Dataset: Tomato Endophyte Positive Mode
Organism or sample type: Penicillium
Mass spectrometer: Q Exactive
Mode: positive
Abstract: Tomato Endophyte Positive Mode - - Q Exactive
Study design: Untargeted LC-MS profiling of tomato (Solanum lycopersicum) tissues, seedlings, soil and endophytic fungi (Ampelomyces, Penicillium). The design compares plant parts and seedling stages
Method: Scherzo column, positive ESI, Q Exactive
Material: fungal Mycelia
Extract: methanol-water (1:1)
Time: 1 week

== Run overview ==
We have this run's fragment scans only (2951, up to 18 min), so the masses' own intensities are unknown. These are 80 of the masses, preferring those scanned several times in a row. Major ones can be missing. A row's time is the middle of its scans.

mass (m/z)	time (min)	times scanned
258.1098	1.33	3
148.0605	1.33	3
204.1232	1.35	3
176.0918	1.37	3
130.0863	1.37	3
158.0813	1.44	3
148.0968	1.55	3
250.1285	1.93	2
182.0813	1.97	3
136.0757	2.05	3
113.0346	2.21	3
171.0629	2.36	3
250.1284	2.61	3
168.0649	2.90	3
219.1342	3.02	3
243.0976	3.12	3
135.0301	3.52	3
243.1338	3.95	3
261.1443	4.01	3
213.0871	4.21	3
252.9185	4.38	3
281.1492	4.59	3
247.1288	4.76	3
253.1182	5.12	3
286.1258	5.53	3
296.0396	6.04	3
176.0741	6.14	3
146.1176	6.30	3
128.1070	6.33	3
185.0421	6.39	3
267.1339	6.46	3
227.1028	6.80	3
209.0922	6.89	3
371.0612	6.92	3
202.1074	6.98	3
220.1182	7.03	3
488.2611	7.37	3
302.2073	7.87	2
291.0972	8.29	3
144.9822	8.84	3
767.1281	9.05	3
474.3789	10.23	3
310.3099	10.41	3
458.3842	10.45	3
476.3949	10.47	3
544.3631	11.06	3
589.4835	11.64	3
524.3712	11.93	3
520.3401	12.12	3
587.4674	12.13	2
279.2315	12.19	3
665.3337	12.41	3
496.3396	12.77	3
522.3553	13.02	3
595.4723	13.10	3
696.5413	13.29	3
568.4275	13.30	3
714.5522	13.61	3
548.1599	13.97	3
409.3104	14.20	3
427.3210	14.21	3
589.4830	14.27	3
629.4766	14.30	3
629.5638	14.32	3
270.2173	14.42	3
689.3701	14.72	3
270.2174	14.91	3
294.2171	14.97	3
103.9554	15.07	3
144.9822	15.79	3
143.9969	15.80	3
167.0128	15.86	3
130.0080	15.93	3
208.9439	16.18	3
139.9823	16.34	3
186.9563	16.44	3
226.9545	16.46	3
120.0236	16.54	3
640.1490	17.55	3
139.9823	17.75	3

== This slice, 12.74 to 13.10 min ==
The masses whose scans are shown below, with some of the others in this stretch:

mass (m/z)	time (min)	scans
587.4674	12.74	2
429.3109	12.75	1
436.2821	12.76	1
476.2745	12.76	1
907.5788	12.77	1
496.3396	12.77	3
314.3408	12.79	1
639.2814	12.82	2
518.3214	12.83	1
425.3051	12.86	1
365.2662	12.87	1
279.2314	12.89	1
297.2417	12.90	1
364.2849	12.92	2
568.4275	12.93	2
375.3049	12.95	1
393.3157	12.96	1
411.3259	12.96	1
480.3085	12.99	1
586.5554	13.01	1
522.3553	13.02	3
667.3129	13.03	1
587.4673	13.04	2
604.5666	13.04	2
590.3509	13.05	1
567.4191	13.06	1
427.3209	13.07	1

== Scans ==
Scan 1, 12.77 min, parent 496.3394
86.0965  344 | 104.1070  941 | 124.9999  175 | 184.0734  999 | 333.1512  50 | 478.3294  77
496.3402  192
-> Level 3: LPC 16:0 | C24H50NO7P | [M+H]+.
Assigned peaks: 496.3402 C24H51NO7P+ (precursor); 478.3294 C24H49NO6P+; 184.0734 C5H15NO4P+; 124.9999 C2H6O4P+; 104.1070 C5H14NO+; 86.0965 C5H12N+

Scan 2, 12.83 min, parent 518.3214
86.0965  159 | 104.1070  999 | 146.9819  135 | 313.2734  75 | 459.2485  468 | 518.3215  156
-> Elutes with scan 1, and together they fit one molecule, C24H50NO7P, as [M+H]+ there and [M+Na]+ here. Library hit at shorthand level: LPC 16:0 | C24H50NO7P | [M+Na]+. The spectrum gives chain length, not branching or attachment site. Belongs to lysophosphatidylcholine.
Assigned peaks: 518.3215 C24H50NNaO7P+ (precursor); 459.2485 C21H41NaO7P+; 313.2734 C19H37O3+; 146.9819 C2H5NaO4P+; 104.1070 C5H14NO+; 86.0965 C5H12N+

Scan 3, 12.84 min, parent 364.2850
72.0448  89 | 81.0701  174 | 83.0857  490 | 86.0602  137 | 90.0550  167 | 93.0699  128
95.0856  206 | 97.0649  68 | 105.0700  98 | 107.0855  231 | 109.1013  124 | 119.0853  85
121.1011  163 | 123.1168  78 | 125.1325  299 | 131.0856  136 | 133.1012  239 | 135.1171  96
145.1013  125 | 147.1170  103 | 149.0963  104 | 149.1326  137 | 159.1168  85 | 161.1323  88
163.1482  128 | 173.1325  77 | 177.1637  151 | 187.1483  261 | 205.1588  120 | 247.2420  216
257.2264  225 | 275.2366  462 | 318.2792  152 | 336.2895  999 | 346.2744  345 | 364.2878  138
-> Composition C22H38NO3+; not identified further.
Assigned peaks: 364.2878 C22H38NO3+ (precursor); 346.2744 C22H36NO2+; 336.2895 C21H38NO2+; 318.2792 C21H36NO+; 275.2366 C19H31O+; 257.2264 C19H29+; 247.2420 C18H31+; 205.1588 C14H21O+; 187.1483 C14H19+; 177.1637 C13H21+; 173.1325 C13H17+; 163.1482 C12H19+; 161.1323 C12H17+; 159.1168 C12H15+; 149.1326 C11H17+; 149.0963 C10H13O+; 147.1170 C11H15+; 145.1013 C11H13+; 135.1171 C10H15+; 133.1012 C10H13+; 131.0856 C10H11+; 125.1325 C9H17+; 123.1168 C9H15+; 121.1011 C9H13+; 119.0853 C9H11+; 109.1013 C8H13+; 107.0855 C8H11+; 105.0700 C8H9+; 97.0649 C6H9O+; 95.0856 C7H11+; 93.0699 C7H9+; 90.0550 C3H8NO2+; 86.0602 C4H8NO+; 83.0857 C6H11+; 81.0701 C6H9+; 72.0448 C3H6NO+

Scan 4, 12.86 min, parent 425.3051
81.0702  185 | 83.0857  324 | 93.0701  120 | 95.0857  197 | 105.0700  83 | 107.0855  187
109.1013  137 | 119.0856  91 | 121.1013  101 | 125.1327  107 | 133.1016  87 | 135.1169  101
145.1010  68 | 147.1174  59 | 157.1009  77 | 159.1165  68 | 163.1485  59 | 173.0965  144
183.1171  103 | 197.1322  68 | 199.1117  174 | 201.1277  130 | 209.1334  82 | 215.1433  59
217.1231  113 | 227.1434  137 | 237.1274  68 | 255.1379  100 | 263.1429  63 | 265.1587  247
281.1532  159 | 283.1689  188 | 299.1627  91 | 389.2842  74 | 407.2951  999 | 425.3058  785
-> Composition C28H41O3+; not identified further. Likely class: Steroids and steroid derivatives.
Assigned peaks: 425.3058 C28H41O3+ (precursor); 407.2951 C28H39O2+; 389.2842 C28H37O+; 283.1689 C19H23O2+; 281.1532 C19H21O2+; 265.1587 C19H21O+; 255.1379 C17H19O2+; 237.1274 C17H17O+; 227.1434 C16H19O+; 217.1231 C14H17O2+; 215.1433 C15H19O+; 209.1334 C16H17+; 201.1277 C14H17O+; 199.1117 C14H15O+; 197.1322 C15H17+; 183.1171 C14H15+; 173.0965 C12H13O+; 163.1485 C12H19+; 159.1165 C12H15+; 157.1009 C12H13+; 147.1174 C11H15+; 145.1010 C11H13+; 135.1169 C10H15+; 133.1016 C10H13+; 125.1327 C9H17+; 121.1013 C9H13+; 119.0856 C9H11+; 109.1013 C8H13+; 107.0855 C8H11+; 105.0700 C8H9+; 95.0857 C7H11+; 93.0701 C7H9+; 83.0857 C6H11+; 81.0702 C6H9+

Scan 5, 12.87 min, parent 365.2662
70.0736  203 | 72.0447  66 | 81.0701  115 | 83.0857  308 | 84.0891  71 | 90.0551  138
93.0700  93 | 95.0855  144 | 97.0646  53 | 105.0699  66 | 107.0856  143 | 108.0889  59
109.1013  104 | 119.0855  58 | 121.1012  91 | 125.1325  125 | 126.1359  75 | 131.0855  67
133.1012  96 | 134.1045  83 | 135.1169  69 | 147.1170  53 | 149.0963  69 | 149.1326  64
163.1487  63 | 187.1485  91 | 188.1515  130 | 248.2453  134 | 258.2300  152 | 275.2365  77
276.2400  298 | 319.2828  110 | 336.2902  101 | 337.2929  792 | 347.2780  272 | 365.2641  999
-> Small ions: 163.1487 C12H19+, 149.1326 C11H17+, 149.0963 C10H13O+, 147.1170 C11H15+, 135.1169 C10H15+, 133.1012 C10H13+, 131.0855 C10H11+, 125.1325 C9H17+, 121.1012 C9H13+, 119.0855 C9H11+, 109.1013 C8H13+, 107.0856 C8H11+, 105.0699 C8H9+, 97.0646 C6H9O+, 95.0855 C7H11+, 93.0700 C7H9+, 90.0551 C3H8NO2+, 83.0857 C6H11+, 81.0701 C6H9+, 72.0447 C3H6NO+.

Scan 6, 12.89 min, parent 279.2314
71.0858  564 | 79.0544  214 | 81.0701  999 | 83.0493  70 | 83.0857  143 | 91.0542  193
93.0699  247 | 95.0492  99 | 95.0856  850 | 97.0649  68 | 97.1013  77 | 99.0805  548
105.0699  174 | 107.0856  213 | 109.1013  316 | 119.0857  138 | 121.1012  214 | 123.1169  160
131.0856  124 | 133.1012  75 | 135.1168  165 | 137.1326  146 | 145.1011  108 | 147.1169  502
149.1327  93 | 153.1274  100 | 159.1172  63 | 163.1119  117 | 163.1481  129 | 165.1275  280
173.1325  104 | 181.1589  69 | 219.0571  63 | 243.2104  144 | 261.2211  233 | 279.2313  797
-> Composition C18H31O2+; not identified further. Likely class: Fatty Acyls.
Assigned peaks: 279.2313 C18H31O2+ (precursor); 261.2211 C18H29O+; 243.2104 C18H27+; 181.1589 C12H21O+; 165.1275 C11H17O+; 163.1481 C12H19+; 163.1119 C11H15O+; 153.1274 C10H17O+; 149.1327 C11H17+; 147.1169 C11H15+; 145.1011 C11H13+; 137.1326 C10H17+; 135.1168 C10H15+; 133.1012 C10H13+; 131.0856 C10H11+; 123.1169 C9H15+; 121.1012 C9H13+; 119.0857 C9H11+; 109.1013 C8H13+; 107.0856 C8H11+; 105.0699 C8H9+; 99.0805 C6H11O+; 97.1013 C7H13+; 97.0649 C6H9O+; 95.0856 C7H11+; 95.0492 C6H7O+; 93.0699 C7H9+; 91.0542 C7H7+; 83.0857 C6H11+; 83.0493 C5H7O+; 81.0701 C6H9+; 79.0544 C6H7+; 71.0858 C5H11+

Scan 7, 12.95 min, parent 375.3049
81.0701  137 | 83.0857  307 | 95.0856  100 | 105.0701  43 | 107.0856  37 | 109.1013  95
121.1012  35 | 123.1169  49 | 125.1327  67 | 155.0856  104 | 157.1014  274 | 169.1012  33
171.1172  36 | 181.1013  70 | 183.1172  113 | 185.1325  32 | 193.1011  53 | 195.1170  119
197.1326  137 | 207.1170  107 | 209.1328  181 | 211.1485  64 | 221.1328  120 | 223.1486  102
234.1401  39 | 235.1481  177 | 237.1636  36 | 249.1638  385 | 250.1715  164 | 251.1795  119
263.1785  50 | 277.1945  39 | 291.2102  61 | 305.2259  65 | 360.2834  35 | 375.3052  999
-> Composition C28H39+; not identified further.
Assigned peaks: 375.3052 C28H39+ (precursor); 305.2259 C23H29+; 291.2102 C22H27+; 277.1945 C21H25+; 251.1795 C19H23+; 250.1715 C19H22+•; 249.1638 C19H21+; 237.1636 C18H21+; 235.1481 C18H19+; 234.1401 C18H18+•; 223.1486 C17H19+; 221.1328 C17H17+; 211.1485 C16H19+; 209.1328 C16H17+; 207.1170 C16H15+; 197.1326 C15H17+; 195.1170 C15H15+; 193.1011 C15H13+; 185.1325 C14H17+; 183.1172 C14H15+; 181.1013 C14H13+; 171.1172 C13H15+; 169.1012 C13H13+; 157.1014 C12H13+; 155.0856 C12H11+; 125.1327 C9H17+; 123.1169 C9H15+; 121.1012 C9H13+; 109.1013 C8H13+; 107.0856 C8H11+; 105.0701 C8H9+; 95.0856 C7H11+; 83.0857 C6H11+; 81.0701 C6H9+

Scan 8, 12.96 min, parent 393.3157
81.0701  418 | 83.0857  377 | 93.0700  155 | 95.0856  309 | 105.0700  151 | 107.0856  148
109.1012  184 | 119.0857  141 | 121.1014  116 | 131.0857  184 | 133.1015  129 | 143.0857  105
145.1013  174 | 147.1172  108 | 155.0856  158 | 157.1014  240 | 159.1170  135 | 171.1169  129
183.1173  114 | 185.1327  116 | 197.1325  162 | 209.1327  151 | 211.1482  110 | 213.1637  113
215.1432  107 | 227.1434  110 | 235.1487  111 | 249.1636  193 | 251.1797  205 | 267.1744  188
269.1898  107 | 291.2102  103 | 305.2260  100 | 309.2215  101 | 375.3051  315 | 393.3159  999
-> Composition C28H41O+; not identified further.
Assigned peaks: 393.3159 C28H41O+ (precursor); 375.3051 C28H39+; 309.2215 C22H29O+; 305.2260 C23H29+; 291.2102 C22H27+; 269.1898 C19H25O+; 267.1744 C19H23O+; 251.1797 C19H23+; 249.1636 C19H21+; 235.1487 C18H19+; 227.1434 C16H19O+; 215.1432 C15H19O+; 213.1637 C16H21+; 211.1482 C16H19+; 209.1327 C16H17+; 197.1325 C15H17+; 185.1327 C14H17+; 183.1173 C14H15+; 171.1169 C13H15+; 159.1170 C12H15+; 157.1014 C12H13+; 155.0856 C12H11+; 147.1172 C11H15+; 145.1013 C11H13+; 143.0857 C11H11+; 133.1015 C10H13+; 131.0857 C10H11+; 121.1014 C9H13+; 119.0857 C9H11+; 109.1012 C8H13+; 107.0856 C8H11+; 105.0700 C8H9+; 95.0856 C7H11+; 93.0700 C7H9+; 83.0857 C6H11+; 81.0701 C6H9+

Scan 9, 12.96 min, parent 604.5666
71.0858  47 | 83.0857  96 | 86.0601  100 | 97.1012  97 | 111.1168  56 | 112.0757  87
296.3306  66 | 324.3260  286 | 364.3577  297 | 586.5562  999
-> Composition C39H74NO3+; not identified further.
Assigned peaks: 586.5562 C39H72NO2+; 364.3577 C24H46NO+; 324.3260 C21H42NO+; 296.3306 C20H42N+; 112.0757 C6H10NO+; 111.1168 C8H15+; 97.1012 C7H13+; 86.0601 C4H8NO+; 83.0857 C6H11+; 71.0858 C5H11+

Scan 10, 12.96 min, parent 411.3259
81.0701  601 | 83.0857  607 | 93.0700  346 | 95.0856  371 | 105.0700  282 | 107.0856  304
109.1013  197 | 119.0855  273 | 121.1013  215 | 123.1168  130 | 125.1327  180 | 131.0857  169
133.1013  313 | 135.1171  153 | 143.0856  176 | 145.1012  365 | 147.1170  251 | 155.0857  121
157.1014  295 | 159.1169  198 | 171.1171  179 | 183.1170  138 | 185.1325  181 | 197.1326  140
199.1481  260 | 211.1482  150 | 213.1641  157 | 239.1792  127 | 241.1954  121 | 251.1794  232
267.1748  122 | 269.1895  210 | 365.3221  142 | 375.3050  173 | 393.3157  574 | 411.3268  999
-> Composition C28H43O2+; not identified further.
Assigned peaks: 411.3268 C28H43O2+ (precursor); 393.3157 C28H41O+; 375.3050 C28H39+; 269.1895 C19H25O+; 267.1748 C19H23O+; 251.1794 C19H23+; 241.1954 C18H25+; 239.1792 C18H23+; 213.1641 C16H21+; 211.1482 C16H19+; 199.1481 C15H19+; 197.1326 C15H17+; 185.1325 C14H17+; 183.1170 C14H15+; 171.1171 C13H15+; 159.1169 C12H15+; 157.1014 C12H13+; 155.0857 C12H11+; 147.1170 C11H15+; 145.1012 C11H13+; 143.0856 C11H11+; 135.1171 C10H15+; 133.1013 C10H13+; 131.0857 C10H11+; 125.1327 C9H17+; 123.1168 C9H15+; 121.1013 C9H13+; 119.0855 C9H11+; 109.1013 C8H13+; 107.0856 C8H11+; 105.0700 C8H9+; 95.0856 C7H11+; 93.0700 C7H9+; 83.0857 C6H11+; 81.0701 C6H9+

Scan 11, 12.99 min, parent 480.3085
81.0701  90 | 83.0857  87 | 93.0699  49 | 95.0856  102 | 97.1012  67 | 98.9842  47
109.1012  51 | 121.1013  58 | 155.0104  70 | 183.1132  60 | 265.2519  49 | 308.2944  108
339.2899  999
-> [M+H]+ of LPE 18:1, C23H46NO7P (rule-based lipid annotation). Double-bond position and branching are not determined.
Assigned peaks: 339.2899 C21H39O3+; 308.2944 C20H38NO+; 265.2519 C18H33O+; 155.0104 C3H8O5P+; 121.1013 C9H13+; 109.1012 C8H13+; 98.9842 H4O4P+; 97.1012 C7H13+; 95.0856 C7H11+; 93.0699 C7H9+; 83.0857 C6H11+; 81.0701 C6H9+

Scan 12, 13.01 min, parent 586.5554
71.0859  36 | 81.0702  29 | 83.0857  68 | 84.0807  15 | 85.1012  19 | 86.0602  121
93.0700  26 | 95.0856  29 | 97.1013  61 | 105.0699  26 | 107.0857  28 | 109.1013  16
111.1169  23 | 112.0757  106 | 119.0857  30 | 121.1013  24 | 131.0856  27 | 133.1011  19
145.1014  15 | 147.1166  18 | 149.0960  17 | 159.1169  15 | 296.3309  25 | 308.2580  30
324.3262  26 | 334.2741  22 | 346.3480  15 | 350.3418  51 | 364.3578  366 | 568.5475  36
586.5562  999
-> Best ion formula, uncertain: C39H72NO2+.
Assigned peaks: 586.5562 C39H72NO2+ (precursor); 568.5475 C39H70NO+; 364.3578 C24H46NO+; 350.3418 C23H44NO+; 346.3480 C24H44N+; 334.2741 C21H36NO2+; 324.3262 C21H42NO+; 308.2580 C19H34NO2+; 296.3309 C20H42N+; 159.1169 C12H15+; 149.0960 C10H13O+; 147.1166 C11H15+; 145.1014 C11H13+; 133.1011 C10H13+; 131.0856 C10H11+; 121.1013 C9H13+; 119.0857 C9H11+; 112.0757 C6H10NO+; 111.1169 C8H15+; 109.1013 C8H13+; 107.0857 C8H11+; 105.0699 C8H9+; 97.1013 C7H13+; 95.0856 C7H11+; 93.0700 C7H9+; 86.0602 C4H8NO+; 85.1012 C6H13+; 84.0807 C5H10N+; 83.0857 C6H11+; 81.0702 C6H9+; 71.0859 C5H11+

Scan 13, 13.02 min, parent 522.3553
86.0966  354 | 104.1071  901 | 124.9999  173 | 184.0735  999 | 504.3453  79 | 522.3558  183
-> LPC 18:1, C26H52NO7P, [M+H]+; lysophosphatidylcholine by its class-specific fragments. The chain is known only by its carbons and double bonds.
Assigned peaks: 522.3558 C26H53NO7P+ (precursor); 504.3453 C26H51NO6P+; 184.0735 C5H15NO4P+; 124.9999 C2H6O4P+; 104.1071 C5H14NO+; 86.0966 C5H12N+

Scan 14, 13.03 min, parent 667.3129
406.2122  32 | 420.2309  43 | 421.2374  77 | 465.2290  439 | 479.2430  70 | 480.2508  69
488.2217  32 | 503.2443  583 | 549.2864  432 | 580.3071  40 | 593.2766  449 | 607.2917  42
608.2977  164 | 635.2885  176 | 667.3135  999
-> Ion C38H43N4O7+, likely [M+H]+ of C38H42N4O7; structure open. Likely class: Tetrapyrroles and derivatives.
Assigned peaks: 667.3135 C38H43N4O7+ (precursor); 635.2885 C37H39N4O6+; 608.2977 C36H40N4O5+•; 607.2917 C36H39N4O5+; 593.2766 C35H37N4O5+; 580.3071 C37H42NO5+; 488.2217 C33H30NO3+; 480.2508 C27H34N3O5+; 406.2122 C24H28N3O3+
Chance of each structure for C38H42N4O7 [M+H]+: COC(=O)CCC1=C(C)c2cc3[nH]c(cc4nc(cc5[nH]c(cc1n2)c(C)c5CCC(=O)OC)C(CCC(=O)OC)=C4C)c(C)c3C(C)=O (0.27); C=Cc1c2[nH]c(c1C)C=C1N=C(C(=C(O)C(=O)OC)C3=NC(=CC4=NC(=C2)C(C)=C4CC)C(C)=C3C(=O)OC)C(CCC(=O)OCC)C1C (0.13); CCC1=C(C)C2=NC1=CC1=C(C)C3=C(O)C(C)(C(=O)OC)C(=C4NC(=CC5=NC(=C2)C(CC(=O)OC)=C5C)C(C)C4CCC(=O)OC)C3=N1 (0.07); C=Cc1c(C)c2cc3nc(c4c5nc(cc6[nH]c(cc1[nH]2)c(C)c6CC)C(C)=C5C(=O)OC4(O)C(=O)OCC)C(CCC(=O)OCC)C3C (0.04); COC(=O)CCC1=C(C)C2=NC1=Cc1[nH]c(c(=C(C)O)c1C)=CC1=NC(=CC3=NC(=C2)C(C)=C3CCC(=O)OC)C(CCC(=O)OC)=C1C (0.04); other (0.45)

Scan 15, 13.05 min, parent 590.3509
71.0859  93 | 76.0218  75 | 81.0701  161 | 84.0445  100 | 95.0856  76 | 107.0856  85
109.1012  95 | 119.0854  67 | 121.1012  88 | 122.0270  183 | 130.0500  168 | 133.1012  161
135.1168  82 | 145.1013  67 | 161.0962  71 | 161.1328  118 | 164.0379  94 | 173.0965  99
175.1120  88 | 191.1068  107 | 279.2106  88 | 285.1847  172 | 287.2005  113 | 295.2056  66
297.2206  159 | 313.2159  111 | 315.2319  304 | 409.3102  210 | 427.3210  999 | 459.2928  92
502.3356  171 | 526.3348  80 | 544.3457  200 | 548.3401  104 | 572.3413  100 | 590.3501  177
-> Best ion formula, uncertain: C33H52NO6S+.
Assigned peaks: 590.3501 C33H52NO6S+ (precursor); 572.3413 C33H50NO5S+; 548.3401 C31H50NO5S+; 544.3457 C32H50NO4S+; 526.3348 C32H48NO3S+; 502.3356 C30H48NO3S+; 459.2928 C28H43O3S+; 427.3210 C28H43O3+; 409.3102 C28H41O2+; 315.2319 C21H31O2+; 313.2159 C21H29O2+; 297.2206 C21H29O+; 295.2056 C21H27O+; 287.2005 C19H27O2+; 285.1847 C19H25O2+; 279.2106 C21H27+; 191.1068 C12H15O2+; 175.1120 C12H15O+; 173.0965 C12H13O+; 164.0379 C5H10NO3S+; 161.1328 C12H17+; 161.0962 C11H13O+; 145.1013 C11H13+; 135.1168 C10H15+; 133.1012 C10H13+; 130.0500 C5H8NO3+; 122.0270 C3H8NO2S+; 121.1012 C9H13+; 119.0854 C9H11+; 109.1012 C8H13+; 107.0856 C8H11+; 95.0856 C7H11+; 84.0445 C4H6NO+; 81.0701 C6H9+; 76.0218 C2H6NS+; 71.0859 C5H11+

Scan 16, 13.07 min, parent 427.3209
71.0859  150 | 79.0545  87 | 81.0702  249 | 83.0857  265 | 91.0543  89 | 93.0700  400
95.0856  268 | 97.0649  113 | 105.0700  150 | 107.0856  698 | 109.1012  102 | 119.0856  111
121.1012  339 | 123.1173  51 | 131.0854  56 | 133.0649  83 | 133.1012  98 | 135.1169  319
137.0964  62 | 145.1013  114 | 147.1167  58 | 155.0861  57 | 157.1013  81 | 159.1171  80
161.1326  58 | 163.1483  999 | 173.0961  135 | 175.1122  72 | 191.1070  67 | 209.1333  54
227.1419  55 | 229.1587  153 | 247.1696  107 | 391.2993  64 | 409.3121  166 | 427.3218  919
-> Composition C28H43O3+; not identified further.
Assigned peaks: 427.3218 C28H43O3+ (precursor); 391.2993 C28H39O+; 247.1696 C16H23O2+; 229.1587 C16H21O+; 209.1333 C16H17+; 191.1070 C12H15O2+; 175.1122 C12H15O+; 173.0961 C12H13O+; 163.1483 C12H19+; 161.1326 C12H17+; 159.1171 C12H15+; 157.1013 C12H13+; 155.0861 C12H11+; 147.1167 C11H15+; 145.1013 C11H13+; 137.0964 C9H13O+; 135.1169 C10H15+; 133.1012 C10H13+; 133.0649 C9H9O+; 131.0854 C10H11+; 123.1173 C9H15+; 121.1012 C9H13+; 119.0856 C9H11+; 109.1012 C8H13+; 107.0856 C8H11+; 105.0700 C8H9+; 97.0649 C6H9O+; 95.0856 C7H11+; 93.0700 C7H9+; 91.0543 C7H7+; 83.0857 C6H11+; 81.0702 C6H9+; 79.0545 C6H7+; 71.0859 C5H11+

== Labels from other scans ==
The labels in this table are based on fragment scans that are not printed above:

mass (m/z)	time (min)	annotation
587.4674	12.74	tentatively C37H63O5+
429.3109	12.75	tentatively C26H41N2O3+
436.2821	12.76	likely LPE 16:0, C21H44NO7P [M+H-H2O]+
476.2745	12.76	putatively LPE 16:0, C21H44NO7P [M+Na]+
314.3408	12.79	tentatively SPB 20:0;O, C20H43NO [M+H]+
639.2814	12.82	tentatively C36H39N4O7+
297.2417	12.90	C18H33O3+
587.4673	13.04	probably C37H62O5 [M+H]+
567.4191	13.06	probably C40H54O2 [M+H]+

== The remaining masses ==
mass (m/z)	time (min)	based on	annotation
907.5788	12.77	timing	probably [2M+H]+ of the molecule that gives 476.2745 (putatively LPE 16:0)
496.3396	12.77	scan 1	LPC 16:0, C24H50NO7P [M+H]+
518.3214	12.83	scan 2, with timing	probably [M+Na]+ of the molecule that gives 496.3396 (LPC 16:0)
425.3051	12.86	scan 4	C28H41O3+
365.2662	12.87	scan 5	unknown
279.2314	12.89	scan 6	C18H31O2+
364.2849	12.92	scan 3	C22H38NO3+
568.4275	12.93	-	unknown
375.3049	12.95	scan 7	C28H39+
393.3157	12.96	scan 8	C28H41O+
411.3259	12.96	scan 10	C28H43O2+
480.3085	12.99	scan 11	LPE 18:1, C23H46NO7P [M+H]+
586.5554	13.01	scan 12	tentatively C39H72NO2+
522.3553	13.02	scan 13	LPC 18:1, C26H52NO7P [M+H]+
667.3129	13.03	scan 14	probably C38H42N4O7 [M+H]+
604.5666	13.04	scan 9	C39H74NO3+
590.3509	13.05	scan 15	tentatively C33H52NO6S+
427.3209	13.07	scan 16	C28H43O3+

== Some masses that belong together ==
- At 12.76 min, 2 masses probably come from one molecule, putatively LPE 16:0 (C21H44NO7P): 476.2745 [M+Na]+ and 907.5788 [2M+H]+.
- At 12.77 min, 2 masses probably come from one molecule, LPC 16:0 (C24H50NO7P): 496.3396 [M+H]+ and 518.3214 [M+Na]+.